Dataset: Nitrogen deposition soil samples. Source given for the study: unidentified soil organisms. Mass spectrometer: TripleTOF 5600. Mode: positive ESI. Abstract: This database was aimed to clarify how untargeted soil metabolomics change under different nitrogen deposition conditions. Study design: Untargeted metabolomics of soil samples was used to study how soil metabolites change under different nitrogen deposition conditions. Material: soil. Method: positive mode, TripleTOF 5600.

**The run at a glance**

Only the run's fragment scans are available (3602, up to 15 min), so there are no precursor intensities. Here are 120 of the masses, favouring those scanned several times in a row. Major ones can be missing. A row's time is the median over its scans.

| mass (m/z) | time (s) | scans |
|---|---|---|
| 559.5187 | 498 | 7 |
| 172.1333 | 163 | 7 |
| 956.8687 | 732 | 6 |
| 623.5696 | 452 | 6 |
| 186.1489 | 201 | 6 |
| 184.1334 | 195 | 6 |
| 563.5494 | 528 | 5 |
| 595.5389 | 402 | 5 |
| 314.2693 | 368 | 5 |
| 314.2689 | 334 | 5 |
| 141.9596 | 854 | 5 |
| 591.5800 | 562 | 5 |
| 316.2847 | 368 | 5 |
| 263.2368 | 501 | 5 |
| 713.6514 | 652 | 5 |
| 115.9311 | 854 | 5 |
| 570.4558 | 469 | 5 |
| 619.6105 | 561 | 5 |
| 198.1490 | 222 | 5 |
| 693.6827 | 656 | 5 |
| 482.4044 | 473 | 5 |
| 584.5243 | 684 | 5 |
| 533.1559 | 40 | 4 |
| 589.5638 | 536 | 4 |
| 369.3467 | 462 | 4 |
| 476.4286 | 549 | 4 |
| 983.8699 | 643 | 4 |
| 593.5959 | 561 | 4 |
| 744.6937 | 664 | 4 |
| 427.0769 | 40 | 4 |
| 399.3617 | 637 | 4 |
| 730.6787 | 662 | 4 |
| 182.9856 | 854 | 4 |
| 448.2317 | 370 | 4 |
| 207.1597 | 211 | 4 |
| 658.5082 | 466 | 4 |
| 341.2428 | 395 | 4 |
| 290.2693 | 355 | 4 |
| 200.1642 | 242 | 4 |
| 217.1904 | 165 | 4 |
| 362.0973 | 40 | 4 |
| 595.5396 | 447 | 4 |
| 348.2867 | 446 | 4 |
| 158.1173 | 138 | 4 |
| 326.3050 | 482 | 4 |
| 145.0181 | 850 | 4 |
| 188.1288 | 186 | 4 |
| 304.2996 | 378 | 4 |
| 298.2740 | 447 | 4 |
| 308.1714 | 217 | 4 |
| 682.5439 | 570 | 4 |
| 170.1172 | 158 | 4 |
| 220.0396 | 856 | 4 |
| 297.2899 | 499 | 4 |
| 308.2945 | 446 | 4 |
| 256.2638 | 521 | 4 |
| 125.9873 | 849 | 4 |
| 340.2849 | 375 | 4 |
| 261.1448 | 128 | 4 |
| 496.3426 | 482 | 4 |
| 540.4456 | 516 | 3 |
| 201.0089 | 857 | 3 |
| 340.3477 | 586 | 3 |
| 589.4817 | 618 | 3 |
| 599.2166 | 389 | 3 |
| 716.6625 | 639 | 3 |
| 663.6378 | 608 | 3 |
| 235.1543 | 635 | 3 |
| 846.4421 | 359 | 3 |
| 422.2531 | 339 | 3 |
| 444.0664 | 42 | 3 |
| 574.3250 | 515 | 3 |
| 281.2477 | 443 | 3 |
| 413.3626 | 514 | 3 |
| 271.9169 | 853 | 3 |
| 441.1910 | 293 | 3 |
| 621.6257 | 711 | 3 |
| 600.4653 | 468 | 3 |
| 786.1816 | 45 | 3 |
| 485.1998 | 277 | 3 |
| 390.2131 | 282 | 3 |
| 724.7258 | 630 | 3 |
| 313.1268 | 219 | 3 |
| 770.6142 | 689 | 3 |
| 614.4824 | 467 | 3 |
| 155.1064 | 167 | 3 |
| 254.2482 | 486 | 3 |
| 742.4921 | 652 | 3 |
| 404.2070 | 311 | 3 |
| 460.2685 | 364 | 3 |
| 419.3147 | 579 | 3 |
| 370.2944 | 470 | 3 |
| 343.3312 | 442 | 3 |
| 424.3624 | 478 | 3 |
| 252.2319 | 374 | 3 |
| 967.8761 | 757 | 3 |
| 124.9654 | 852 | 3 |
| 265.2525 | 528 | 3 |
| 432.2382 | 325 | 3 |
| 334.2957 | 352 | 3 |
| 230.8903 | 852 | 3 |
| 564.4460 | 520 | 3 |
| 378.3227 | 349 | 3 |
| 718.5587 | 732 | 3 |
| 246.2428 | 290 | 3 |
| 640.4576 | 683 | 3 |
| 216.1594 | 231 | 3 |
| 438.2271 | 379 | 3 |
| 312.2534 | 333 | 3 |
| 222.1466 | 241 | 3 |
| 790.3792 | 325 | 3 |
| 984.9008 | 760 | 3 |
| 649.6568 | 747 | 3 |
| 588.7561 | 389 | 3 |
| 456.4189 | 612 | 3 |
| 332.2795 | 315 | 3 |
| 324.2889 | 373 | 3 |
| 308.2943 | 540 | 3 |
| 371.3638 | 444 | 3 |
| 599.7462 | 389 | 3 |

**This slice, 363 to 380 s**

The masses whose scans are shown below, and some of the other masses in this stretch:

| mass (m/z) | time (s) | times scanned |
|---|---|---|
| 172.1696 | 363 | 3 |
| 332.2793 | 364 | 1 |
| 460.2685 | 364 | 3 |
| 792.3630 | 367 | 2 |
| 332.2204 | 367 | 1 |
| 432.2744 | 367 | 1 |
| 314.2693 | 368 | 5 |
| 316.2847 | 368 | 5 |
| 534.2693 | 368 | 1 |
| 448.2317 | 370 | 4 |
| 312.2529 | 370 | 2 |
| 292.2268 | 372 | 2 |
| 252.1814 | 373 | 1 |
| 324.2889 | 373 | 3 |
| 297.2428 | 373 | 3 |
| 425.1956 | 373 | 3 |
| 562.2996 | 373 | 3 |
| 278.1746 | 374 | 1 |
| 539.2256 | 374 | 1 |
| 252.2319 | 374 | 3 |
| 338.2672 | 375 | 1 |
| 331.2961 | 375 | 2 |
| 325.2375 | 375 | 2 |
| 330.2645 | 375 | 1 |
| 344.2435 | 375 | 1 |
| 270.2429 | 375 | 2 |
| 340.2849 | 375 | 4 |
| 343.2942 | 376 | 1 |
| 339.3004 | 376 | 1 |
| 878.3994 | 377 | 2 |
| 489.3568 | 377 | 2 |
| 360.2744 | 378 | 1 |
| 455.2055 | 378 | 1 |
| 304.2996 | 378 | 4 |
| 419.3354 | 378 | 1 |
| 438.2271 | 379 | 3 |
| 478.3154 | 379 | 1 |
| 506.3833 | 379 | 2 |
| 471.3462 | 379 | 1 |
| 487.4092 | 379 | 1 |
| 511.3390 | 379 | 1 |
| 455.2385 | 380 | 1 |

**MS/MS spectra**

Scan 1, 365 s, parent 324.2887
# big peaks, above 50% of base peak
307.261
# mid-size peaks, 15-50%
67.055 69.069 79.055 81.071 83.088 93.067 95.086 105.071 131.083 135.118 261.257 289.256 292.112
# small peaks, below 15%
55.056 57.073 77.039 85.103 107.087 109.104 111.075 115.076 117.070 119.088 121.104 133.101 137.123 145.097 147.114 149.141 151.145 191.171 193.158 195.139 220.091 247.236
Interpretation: Composition C20H38NO2+; not identified further. Estimated probability 0.98.
Peak formulas, by exact mass: 55.056 = C4H7+; 67.055 = C5H7+; 69.069 = C5H9+; 77.039 = C6H5+; 79.055 = C6H7+; 81.071 = C6H9+; 95.086 = C7H11+; 105.071 = C8H9+; 107.087 = C8H11+; 115.076 = C6H11O2+; 117.070 = C9H9+; 133.101 = C10H13+; 135.118 = C10H15+; 193.158 = C13H21O+; 195.139 = C12H19O2+; 261.257 = C19H33+; 289.256 = C20H33O+; 307.261 = C20H35O2+

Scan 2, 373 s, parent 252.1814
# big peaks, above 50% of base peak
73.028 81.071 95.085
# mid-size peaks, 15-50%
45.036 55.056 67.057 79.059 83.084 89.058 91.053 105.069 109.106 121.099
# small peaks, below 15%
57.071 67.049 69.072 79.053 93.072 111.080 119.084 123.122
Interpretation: Tentative composition C11H26NO5+. This scan alone may not settle the call. Estimated probability 0.58.
Peak formulas, by exact mass: 57.071 = C4H9+; 73.028 = C3H5O2+; 79.053 = C6H7+; 81.071 = C6H9+; 91.053 = C7H7+; 95.085 = C7H11+; 105.069 = C8H9+; 111.080 = C7H11O+

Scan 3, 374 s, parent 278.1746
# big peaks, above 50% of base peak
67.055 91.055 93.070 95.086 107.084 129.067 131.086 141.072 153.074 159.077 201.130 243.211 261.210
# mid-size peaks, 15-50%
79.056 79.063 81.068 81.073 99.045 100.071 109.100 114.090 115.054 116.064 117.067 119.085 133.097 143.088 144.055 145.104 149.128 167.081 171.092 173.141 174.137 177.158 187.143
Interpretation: Likely formula C16H23NO3 ([M+H]+, ion C16H24NO3+). Some main peaks are unassigned, so the spectrum may be mixed.

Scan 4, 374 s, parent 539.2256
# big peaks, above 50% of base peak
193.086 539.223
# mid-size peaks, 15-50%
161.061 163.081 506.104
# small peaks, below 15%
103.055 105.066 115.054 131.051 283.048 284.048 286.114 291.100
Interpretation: Likely formula C28H36O9 ([M+Na]+, ion C28H36NaO9+). Estimated probability 0.88. Likely class: Phenols. Another ion of the same compound would help confirm this.
Peak formulas, by exact mass: 103.055 = C8H7+; 115.054 = C9H7+; 161.061 = C10H9O2+; 193.086 = C11H13O3+; 539.223 = precursor

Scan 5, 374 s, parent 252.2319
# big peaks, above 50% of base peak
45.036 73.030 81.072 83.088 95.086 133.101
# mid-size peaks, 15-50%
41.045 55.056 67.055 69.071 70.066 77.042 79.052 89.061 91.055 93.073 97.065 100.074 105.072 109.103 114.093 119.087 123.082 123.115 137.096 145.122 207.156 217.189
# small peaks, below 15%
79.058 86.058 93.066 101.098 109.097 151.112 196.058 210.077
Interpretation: Composition C16H30NO+; not identified further. This scan alone may not settle the call. Some main peaks are unassigned, so the spectrum may be mixed.

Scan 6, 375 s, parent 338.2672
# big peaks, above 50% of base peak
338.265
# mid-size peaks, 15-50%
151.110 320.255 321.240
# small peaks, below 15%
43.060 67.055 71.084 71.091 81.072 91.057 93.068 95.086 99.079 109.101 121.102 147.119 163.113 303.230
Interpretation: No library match. No confident formula. Neutral losses: NH3 to 321.240, H2O to 320.255, H2O + NH3 to 303.230. Small ions: 121.102 C9H13+, 95.086 C7H11+, 67.055 C5H7+.

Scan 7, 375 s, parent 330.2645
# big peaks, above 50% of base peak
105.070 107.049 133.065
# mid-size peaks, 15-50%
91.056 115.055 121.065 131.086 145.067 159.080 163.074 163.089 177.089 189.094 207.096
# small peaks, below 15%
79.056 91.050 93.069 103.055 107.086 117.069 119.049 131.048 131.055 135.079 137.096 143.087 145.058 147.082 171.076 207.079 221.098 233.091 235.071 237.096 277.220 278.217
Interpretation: Tentative composition C18H36NO4+. Estimated probability 0.77.
Peak formulas, by exact mass: 93.069 = C7H9+; 103.055 = C8H7+; 105.070 = C8H9+; 107.049 = C7H7O+; 107.086 = C8H11+; 115.055 = C9H7+; 117.069 = C9H9+; 119.049 = C8H7O+; 121.065 = C8H9O+; 131.048 = C9H7O+; 131.086 = C10H11+; 133.065 = C9H9O+; 135.079 = C9H11O+; 137.096 = C9H13O+; 143.087 = C11H11+; 147.082 = C10H11O+; 159.080 = C11H11O+

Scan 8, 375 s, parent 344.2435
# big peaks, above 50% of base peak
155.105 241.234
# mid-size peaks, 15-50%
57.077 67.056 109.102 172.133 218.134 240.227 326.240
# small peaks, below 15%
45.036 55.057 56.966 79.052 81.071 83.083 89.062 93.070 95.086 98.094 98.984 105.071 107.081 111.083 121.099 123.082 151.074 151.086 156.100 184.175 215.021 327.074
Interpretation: Tentative composition C18H34NO5+. This scan alone may not settle the call. Some main peaks are unassigned, so the spectrum may be mixed.

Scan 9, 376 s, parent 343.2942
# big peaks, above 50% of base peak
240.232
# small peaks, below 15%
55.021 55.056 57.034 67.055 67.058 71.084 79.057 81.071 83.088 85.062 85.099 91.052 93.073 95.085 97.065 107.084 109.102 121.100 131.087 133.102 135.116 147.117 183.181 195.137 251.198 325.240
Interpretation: C19H39N2O3, [M]+: Lauramidopropyl betaine or an isomer (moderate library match). CCCCCCCCCCCC(=O)NCCC[N+](C)(C)CC(=O)O The spectrum does not place double bonds or branches. (Organic acids and derivatives > Carboxylic acids and derivatives).
Peak formulas, by exact mass: 67.055 = C5H7+; 95.085 = C7H11+; 109.102 = C8H13+; 240.232 = C15H30NO+

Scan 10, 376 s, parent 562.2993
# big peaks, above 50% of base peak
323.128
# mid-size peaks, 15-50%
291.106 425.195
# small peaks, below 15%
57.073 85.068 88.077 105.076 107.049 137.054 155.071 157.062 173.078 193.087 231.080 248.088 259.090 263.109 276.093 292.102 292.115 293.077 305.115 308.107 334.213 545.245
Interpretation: Tentative composition C30H44NO9+. Some main peaks are unassigned, so the spectrum may be mixed.

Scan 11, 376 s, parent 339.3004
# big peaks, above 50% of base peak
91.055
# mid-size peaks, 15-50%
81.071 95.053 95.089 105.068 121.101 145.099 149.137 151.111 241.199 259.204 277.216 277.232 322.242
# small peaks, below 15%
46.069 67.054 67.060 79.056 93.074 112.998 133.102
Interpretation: Tentative composition C20H39N2O2+. Another ion of the same compound would help confirm this. Some main peaks are unassigned, so the spectrum may be mixed.

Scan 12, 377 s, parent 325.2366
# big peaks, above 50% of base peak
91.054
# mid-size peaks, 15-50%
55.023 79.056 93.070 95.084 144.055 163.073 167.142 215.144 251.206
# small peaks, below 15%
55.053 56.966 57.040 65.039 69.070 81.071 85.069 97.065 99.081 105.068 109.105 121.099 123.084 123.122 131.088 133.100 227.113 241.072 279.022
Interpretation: Tentative composition C19H33O4+.

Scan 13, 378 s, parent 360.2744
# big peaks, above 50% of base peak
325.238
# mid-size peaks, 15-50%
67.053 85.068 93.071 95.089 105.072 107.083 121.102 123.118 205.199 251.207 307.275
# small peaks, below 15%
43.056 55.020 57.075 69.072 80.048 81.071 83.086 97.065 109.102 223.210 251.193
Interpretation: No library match. No confident formula. Neutral losses: H2O + NH3 to 325.238. Small ions: 123.118 C9H15+, 121.102 C9H13+, 109.102 C8H13+, 93.071 C7H9+, 83.086 C6H11+.

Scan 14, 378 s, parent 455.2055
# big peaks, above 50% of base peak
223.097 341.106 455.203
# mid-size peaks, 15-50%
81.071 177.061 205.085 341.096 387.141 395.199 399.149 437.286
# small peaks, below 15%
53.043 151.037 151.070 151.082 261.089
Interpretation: Composition C26H31O7+; not identified further. This scan alone may not settle the call.

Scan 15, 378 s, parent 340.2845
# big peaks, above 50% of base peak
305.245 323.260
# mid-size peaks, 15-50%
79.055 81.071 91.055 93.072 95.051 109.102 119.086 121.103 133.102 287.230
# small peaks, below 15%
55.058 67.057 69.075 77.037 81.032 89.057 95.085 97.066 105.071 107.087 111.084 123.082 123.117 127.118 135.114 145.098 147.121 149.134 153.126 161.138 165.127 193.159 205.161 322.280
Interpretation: Likely formula C20H34O3 ([M+NH4]+, ion C20H38NO3+). Estimated probability 0.76.
Possible structures for C20H34O3 [M+NH4]+ (probability): 5% CCCCCCc1ccc(CCCCCCCCCC(=O)O)o1 (in silico); 3% 9-(5-hexyl-3-methylfuran-2-yl)nonanoic acid, CCCCCCc1cc(C)c(CCCCCCCCC(=O)O)o1; 3% 9-(5-heptylfuran-2-yl)nonanoic acid, CCCCCCCc1ccc(CCCCCCCCC(=O)O)o1; 89% not listed
Peak formulas, by exact mass: 77.037 = C6H5+; 79.055 = C6H7+; 81.071 = C6H9+; 91.055 = C7H7+; 95.051 = C6H7O+; 95.085 = C7H11+; 97.066 = C6H9O+; 105.071 = C8H9+; 109.102 = C8H13+; 119.086 = C9H11+; 121.103 = C9H13+; 123.082 = C8H11O+; 123.117 = C9H15+; 133.102 = C10H13+; 149.134 = C11H17+; 165.127 = C11H17O+; 193.159 = C13H21O+; 305.245 = C20H33O2+; 323.260 = C20H35O3+

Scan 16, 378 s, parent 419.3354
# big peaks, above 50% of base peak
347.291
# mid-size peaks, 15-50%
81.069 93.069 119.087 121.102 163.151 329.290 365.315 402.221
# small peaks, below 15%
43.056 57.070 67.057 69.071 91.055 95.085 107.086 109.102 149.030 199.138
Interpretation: Tentative composition C23H47O6+. This scan alone may not settle the call. Some main peaks are unassigned, so the spectrum may be mixed.

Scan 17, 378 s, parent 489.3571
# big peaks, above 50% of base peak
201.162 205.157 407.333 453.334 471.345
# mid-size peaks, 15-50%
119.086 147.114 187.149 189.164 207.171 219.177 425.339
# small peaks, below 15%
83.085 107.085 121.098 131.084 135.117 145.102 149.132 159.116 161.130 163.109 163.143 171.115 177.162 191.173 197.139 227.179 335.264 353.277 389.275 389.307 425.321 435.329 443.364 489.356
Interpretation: Likely formula C30H48O5 ([M+H]+, ion C30H49O5+). Estimated probability 0.97. Likely class: Prenol lipids.
Peak formulas, by exact mass: 83.085 = C6H11+; 107.085 = C8H11+; 119.086 = C9H11+; 135.117 = C10H15+; 145.102 = C11H13+; 149.132 = C11H17+; 159.116 = C12H15+; 187.149 = C14H19+; 189.164 = C14H21+; 201.162 = C15H21+; 205.157 = C14H21O+; 227.179 = C17H23+; 389.307 = C25H41O3+; 407.333 = C29H43O+; 425.339 = C29H45O2+; 435.329 = C30H43O2+; 453.334 = C30H45O3+; 471.345 = C30H47O4+; 489.356 = precursor

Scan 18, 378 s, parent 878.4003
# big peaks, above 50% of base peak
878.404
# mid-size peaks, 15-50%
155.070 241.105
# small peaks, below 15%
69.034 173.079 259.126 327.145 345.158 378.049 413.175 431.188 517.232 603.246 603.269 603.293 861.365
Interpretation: Tentative composition C40H64NO20+. Estimated probability 0.80.
Peak formulas, by exact mass: 69.034 = C4H5O+; 155.070 = C8H11O3+; 241.105 = C12H17O5+; 327.145 = C16H23O7+; 413.175 = C27H25O4+; 603.246 = C24H43O17+; 603.269 = C28H43O14+; 878.404 = precursor

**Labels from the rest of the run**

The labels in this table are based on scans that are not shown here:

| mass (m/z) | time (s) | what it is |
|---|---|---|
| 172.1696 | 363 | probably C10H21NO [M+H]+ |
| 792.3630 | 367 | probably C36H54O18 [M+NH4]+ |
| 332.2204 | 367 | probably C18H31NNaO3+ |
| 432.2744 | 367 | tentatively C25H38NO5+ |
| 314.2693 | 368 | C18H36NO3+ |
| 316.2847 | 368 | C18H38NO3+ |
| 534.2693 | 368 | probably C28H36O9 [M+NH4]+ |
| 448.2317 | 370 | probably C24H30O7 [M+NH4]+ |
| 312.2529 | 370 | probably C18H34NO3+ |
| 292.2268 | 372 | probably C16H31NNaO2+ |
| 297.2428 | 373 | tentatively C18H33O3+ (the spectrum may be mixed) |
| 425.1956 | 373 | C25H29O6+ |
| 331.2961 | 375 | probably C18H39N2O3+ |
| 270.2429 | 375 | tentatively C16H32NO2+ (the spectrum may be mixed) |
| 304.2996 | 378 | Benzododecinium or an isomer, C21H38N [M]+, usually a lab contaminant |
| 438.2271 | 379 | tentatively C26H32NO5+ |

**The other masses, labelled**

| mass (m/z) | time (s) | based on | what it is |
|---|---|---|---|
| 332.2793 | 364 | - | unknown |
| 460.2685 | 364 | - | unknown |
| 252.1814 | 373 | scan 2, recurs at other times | tentatively C11H26NO5+ (perhaps background, or a peak's tail) |
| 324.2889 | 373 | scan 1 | C20H38NO2+ |
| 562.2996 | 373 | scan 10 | tentatively C30H44NO9+ (the spectrum may be mixed) |
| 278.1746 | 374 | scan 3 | probably C16H23NO3 [M+H]+ (the spectrum may be mixed) |
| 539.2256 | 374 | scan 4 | probably C28H36O9 [M+Na]+ |
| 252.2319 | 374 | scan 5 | probably C16H30NO+ (the spectrum may be mixed) |
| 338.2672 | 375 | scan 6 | unknown |
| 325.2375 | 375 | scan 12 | tentatively C19H33O4+ |
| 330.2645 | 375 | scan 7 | tentatively C18H36NO4+ |
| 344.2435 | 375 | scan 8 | tentatively C18H34NO5+ (the spectrum may be mixed) |
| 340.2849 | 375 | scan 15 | probably C20H34O3 [M+NH4]+ |
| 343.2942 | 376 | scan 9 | tentatively Lauramidopropyl betaine or an isomer, C19H39N2O3 [M]+, usually a lab contaminant |
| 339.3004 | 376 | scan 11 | tentatively C20H39N2O2+ (the spectrum may be mixed) |
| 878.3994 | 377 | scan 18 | tentatively C40H64NO20+ |
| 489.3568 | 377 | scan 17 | probably C30H48O5 [M+H]+ |
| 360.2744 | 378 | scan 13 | unknown |
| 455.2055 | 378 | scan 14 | probably C26H31O7+ |
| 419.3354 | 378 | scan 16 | tentatively C23H47O6+ (the spectrum may be mixed) |
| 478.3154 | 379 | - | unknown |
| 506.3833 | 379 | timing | probably [M+NH4]+ of the molecule that gives 489.3568 (C30H48O5) |
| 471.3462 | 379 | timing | probably [M+H-H2O]+ of the molecule that gives 489.3568 (C30H48O5) |
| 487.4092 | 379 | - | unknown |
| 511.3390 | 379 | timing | probably [M+Na]+ of the molecule that gives 489.3568 (C30H48O5) |
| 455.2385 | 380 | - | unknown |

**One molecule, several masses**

- At 377 s, 4 masses probably come from one molecule, C30H48O5: 489.3568 [M+H]+, 511.3390 [M+Na]+, 506.3833 [M+NH4]+ and 471.3462 [M+H-H2O]+.